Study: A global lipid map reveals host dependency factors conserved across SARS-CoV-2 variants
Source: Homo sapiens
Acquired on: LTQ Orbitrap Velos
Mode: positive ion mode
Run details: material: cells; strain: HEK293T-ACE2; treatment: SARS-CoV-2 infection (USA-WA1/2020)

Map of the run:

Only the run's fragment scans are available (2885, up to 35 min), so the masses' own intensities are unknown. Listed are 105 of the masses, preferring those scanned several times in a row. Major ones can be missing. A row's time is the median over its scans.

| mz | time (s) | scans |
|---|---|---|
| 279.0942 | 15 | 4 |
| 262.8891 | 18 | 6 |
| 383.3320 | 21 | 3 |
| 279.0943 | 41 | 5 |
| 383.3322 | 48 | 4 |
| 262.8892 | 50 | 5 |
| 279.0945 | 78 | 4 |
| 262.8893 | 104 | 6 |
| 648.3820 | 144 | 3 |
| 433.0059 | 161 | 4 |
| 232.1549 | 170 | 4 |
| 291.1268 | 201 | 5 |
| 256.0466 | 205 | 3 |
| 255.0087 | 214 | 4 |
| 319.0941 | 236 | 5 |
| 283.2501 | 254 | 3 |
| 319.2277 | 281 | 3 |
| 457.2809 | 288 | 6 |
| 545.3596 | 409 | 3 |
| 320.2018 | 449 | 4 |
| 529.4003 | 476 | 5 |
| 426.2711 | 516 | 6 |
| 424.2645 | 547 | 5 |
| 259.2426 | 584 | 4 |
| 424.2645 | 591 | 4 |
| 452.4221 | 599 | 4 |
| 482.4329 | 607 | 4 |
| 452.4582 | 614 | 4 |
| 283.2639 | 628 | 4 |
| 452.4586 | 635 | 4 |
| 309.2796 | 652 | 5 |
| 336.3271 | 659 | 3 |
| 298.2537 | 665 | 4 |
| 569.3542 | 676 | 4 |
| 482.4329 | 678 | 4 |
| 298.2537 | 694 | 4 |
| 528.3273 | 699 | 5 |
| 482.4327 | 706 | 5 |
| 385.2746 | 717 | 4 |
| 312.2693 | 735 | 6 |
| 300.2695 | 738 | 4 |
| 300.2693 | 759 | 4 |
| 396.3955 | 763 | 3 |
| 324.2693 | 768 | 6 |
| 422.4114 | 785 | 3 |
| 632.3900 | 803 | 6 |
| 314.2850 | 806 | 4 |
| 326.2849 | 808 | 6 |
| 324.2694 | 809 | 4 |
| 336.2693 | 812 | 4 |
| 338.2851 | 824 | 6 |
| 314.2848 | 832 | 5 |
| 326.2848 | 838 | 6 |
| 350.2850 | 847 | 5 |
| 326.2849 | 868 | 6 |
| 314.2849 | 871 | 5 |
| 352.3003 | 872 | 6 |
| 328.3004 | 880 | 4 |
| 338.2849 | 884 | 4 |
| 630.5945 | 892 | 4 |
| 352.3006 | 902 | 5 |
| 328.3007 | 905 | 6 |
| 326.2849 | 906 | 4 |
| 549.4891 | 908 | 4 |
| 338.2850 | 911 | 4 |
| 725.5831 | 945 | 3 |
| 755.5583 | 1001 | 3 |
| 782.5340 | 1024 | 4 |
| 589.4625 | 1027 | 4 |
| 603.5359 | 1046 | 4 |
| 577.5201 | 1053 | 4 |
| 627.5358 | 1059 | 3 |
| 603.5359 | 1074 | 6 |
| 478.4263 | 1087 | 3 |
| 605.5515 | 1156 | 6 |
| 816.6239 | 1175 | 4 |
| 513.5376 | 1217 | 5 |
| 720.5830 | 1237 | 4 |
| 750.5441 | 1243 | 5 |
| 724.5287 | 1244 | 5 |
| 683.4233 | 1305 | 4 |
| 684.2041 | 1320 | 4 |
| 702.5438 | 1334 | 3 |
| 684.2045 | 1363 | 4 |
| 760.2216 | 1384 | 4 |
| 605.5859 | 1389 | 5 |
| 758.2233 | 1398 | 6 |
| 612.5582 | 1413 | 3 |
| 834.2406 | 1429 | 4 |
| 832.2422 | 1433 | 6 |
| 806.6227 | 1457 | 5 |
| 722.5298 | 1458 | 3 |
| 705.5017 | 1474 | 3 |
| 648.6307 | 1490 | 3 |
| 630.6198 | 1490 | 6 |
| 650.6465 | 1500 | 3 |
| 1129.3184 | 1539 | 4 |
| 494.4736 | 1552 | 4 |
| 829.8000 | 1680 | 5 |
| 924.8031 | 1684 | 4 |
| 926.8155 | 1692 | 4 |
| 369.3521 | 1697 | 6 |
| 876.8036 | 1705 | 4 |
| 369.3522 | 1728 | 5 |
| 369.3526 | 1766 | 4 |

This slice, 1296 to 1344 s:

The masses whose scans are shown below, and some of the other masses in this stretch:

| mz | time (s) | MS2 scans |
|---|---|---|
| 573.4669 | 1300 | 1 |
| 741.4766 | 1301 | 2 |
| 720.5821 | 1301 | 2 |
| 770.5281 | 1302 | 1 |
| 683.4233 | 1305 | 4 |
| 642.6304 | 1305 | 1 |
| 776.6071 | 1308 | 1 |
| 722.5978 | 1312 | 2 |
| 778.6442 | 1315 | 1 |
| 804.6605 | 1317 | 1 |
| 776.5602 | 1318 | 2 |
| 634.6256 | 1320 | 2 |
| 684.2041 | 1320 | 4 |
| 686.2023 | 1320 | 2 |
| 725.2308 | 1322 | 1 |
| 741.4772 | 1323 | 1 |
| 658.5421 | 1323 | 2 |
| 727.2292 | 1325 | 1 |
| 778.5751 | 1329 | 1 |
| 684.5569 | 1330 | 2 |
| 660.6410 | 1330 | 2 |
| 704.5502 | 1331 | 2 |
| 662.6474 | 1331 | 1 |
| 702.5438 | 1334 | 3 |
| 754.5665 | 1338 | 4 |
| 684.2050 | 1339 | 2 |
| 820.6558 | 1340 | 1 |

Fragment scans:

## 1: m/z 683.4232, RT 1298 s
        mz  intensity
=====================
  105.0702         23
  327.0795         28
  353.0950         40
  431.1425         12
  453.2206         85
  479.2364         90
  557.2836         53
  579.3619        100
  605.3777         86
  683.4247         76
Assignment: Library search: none. Ranked ion formulas (unconfirmed): C34H59N4O10+ 0.47. Losses from the precursor: C6H6 to 605.3777. Small ions: 105.0702 C8H9+.

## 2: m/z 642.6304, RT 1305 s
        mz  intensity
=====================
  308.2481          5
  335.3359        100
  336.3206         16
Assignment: C42H80N3O+; most likely C42H80N3O as [M]+. No structure assigned.

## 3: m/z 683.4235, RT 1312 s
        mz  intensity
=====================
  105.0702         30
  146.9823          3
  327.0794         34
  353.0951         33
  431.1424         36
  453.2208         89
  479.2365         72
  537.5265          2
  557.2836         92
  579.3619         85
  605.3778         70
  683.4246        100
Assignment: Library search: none. Ranked ion formulas (unconfirmed): C34H59N4O10+ 0.61. Top candidate: [M+H]+ of C34H58N4O10. Losses from the precursor: C6H6 to 605.3778. Small ions: 105.0702 C8H9+.

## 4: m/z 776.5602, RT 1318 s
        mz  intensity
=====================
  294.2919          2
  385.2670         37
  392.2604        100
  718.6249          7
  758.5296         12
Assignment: Ion formula probably C45H79NO7P+. This scan alone may not settle the call. Estimated probability 0.84.

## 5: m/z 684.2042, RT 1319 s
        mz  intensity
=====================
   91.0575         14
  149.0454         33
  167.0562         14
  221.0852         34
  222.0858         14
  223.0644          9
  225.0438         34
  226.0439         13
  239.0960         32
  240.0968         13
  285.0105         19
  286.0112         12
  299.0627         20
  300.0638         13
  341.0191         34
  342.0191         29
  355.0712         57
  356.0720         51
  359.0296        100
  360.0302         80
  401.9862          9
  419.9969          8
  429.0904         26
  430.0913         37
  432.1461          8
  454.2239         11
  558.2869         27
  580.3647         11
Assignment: Reads as siloxane background ion. Estimated probability 0.95.

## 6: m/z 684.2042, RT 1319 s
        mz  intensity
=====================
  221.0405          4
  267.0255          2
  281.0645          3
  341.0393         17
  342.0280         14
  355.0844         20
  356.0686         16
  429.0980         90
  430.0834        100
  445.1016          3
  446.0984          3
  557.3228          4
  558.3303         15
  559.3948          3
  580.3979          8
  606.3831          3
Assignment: Reads as siloxane background ion. This scan alone may not settle the call. Estimated probability 0.93.

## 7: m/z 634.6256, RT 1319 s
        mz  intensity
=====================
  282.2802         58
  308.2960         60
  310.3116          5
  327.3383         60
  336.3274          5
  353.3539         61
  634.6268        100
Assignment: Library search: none. Ranked ion formulas (unconfirmed): C40H80N3O2+ 0.55. Assuming C40H80N3O2+: peaks explained: 353.3539 C22H45N2O+, 327.3383 C20H43N2O+.

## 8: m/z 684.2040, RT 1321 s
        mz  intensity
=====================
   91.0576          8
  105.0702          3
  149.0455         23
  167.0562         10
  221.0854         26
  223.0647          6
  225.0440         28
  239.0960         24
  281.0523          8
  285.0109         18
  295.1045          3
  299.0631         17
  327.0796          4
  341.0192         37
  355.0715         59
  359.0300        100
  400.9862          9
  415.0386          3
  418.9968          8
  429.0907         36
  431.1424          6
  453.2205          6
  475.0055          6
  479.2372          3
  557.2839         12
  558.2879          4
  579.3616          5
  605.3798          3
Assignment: Reads as siloxane background ion. Estimated probability 0.95.

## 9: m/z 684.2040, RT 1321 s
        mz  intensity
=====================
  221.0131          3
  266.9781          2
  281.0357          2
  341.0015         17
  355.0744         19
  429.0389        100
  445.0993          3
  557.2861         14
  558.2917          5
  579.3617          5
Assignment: Reads as siloxane background ion. This scan alone may not settle the call. Estimated probability 0.93.

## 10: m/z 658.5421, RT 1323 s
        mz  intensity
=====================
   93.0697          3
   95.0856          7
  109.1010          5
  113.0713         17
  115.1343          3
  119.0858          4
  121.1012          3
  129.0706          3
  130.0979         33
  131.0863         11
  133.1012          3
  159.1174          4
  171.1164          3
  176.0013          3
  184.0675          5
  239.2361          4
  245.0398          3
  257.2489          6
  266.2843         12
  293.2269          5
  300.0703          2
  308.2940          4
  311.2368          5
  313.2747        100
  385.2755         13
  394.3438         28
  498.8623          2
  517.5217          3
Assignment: Ion formula probably C41H72NO5+.

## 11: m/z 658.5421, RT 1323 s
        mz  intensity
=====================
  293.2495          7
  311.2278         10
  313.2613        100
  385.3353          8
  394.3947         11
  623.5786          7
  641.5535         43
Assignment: Ion formula C41H72NO5+; adduct and structure open. This scan alone may not settle the call. Estimated probability 0.98.

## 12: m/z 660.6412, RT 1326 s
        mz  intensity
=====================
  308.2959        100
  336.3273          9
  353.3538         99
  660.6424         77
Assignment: Assigned product ions: 353.3538 C22H45N2O+, 336.3273 C22H42NO+, 308.2959 C20H38NO+. C42H82N3O2+; most likely C42H82N3O2 as [M]+. No structure assigned. Estimated probability 0.74.
Ranked candidates:
- dimethyl-bis[2-[[(Z)-octadec-9-enoyl]amino]ethyl]azanium, CCCCCCCCC=CCCCCCCCC(=O)NCC[N+](C)(C)CCNC(=O)CCCCCCCC=CCCCCCCCC as [M]+, p=24%
- CCCCCCCCC=CCCCCCCCC(=O)NCCN(CC)CCNC(=O)CCCCCCCC=CCCCCCCCC as [M+H]+, p=5%
- other, p=71%

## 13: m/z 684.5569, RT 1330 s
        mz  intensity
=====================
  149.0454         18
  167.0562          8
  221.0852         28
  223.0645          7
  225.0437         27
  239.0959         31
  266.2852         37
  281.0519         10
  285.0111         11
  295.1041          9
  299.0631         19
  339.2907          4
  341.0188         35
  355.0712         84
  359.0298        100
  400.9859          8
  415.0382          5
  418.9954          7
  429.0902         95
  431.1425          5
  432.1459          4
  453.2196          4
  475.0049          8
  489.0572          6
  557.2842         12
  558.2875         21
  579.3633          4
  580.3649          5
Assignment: Reads as siloxane background ion. Estimated probability 0.95.

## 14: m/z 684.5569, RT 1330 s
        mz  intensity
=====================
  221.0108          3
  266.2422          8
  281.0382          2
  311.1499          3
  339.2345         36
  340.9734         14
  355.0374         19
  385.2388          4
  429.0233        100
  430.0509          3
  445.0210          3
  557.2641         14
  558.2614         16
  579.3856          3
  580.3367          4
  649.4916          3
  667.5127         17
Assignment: Reads as siloxane background ion. This scan alone may not settle the call. Estimated probability 0.93.

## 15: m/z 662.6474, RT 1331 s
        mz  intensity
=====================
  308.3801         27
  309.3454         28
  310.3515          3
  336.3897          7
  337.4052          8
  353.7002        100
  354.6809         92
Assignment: Ion formula probably C42H82N3O2+. The selected precursor is its M+2 isotope peak.

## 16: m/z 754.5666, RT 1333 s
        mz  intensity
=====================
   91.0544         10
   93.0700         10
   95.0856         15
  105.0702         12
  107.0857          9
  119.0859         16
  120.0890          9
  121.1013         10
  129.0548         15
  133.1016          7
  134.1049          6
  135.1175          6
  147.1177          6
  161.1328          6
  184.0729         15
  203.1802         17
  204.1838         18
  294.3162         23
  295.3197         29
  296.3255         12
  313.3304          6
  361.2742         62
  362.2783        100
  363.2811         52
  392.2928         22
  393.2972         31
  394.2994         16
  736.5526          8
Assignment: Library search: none. No formula scored well. Small ions: 129.0548 C6H9O3+, 119.0859 C9H11+, 105.0702 C8H9+, 95.0856 C7H11+, 93.0700 C7H9+.

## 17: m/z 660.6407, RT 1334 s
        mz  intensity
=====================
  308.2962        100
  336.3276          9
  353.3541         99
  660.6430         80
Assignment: Fragments: 353.3541 C22H45N2O+, 336.3276 C22H42NO+, 308.2962 C20H38NO+. C42H82N3O2+; most likely C42H82N3O2 as [M]+. No structure assigned. Estimated probability 0.74.
Ranked candidates:
- dimethyl-bis[2-[[(Z)-octadec-9-enoyl]amino]ethyl]azanium, CCCCCCCCC=CCCCCCCCC(=O)NCC[N+](C)(C)CCNC(=O)CCCCCCCC=CCCCCCCCC as [M]+, p=24%
- CCCCCCCCC=CCCCCCCCC(=O)NCCN(CC)CCNC(=O)CCCCCCCC=CCCCCCCCC as [M+H]+, p=5%
- other, p=71%

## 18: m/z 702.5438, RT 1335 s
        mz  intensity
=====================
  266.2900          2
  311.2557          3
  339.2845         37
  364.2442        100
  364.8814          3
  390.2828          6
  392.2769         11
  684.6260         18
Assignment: Ion formula probably C39H77NO7P+. This scan alone may not settle the call.

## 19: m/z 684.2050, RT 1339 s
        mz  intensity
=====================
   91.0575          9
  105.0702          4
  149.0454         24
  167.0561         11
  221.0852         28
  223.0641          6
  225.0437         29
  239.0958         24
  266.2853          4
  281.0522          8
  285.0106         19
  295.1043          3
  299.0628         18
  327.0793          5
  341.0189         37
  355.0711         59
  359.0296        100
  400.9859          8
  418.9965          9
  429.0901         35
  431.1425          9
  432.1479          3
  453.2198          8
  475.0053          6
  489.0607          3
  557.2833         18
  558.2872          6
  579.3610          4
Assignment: Reads as siloxane background ion. Estimated probability 0.95.

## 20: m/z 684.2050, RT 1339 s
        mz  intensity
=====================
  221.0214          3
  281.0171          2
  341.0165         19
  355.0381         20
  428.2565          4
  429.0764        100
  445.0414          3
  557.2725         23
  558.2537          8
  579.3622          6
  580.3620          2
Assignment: Reads as siloxane background ion. This scan alone may not settle the call. Estimated probability 0.93.

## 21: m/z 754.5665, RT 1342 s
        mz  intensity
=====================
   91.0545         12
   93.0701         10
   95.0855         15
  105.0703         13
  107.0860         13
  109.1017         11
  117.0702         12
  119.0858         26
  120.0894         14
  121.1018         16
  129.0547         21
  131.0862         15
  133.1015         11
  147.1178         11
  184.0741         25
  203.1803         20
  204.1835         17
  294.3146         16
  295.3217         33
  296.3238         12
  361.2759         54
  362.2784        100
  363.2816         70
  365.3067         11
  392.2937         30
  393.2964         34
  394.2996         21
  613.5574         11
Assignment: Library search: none. No formula scored well. Small ions: 131.0862 C10H11+, 129.0547 C6H9O3+, 121.1018 C9H13+, 119.0858 C9H11+, 95.0855 C7H11+.

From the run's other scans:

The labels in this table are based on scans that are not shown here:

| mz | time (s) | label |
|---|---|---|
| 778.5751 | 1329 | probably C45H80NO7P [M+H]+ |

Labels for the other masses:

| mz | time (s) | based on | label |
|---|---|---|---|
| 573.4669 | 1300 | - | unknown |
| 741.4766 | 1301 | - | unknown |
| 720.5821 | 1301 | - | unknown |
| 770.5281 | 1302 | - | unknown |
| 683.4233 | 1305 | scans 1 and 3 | unknown |
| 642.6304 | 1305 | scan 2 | probably C42H80N3O [M]+ |
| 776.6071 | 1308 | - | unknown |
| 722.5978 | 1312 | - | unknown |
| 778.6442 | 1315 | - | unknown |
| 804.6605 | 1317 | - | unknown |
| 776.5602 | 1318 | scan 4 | tentatively C45H79NO7P+ |
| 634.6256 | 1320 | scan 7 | unknown |
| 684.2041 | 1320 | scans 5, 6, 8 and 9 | probably a siloxane background ion |
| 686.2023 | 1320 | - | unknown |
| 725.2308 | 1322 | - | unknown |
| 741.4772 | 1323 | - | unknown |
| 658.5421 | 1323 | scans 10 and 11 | tentatively C41H72NO5+ |
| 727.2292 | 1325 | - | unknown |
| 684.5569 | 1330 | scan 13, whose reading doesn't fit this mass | unknown |
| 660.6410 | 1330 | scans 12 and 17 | probably C42H82N3O2 [M]+ |
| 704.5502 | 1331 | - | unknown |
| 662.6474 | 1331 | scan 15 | perhaps an isotope peak of C42H82N3O2+ |
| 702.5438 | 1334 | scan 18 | tentatively C39H77NO7P+ |
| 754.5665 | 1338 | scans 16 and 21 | unknown |
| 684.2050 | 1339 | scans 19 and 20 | probably a siloxane background ion |
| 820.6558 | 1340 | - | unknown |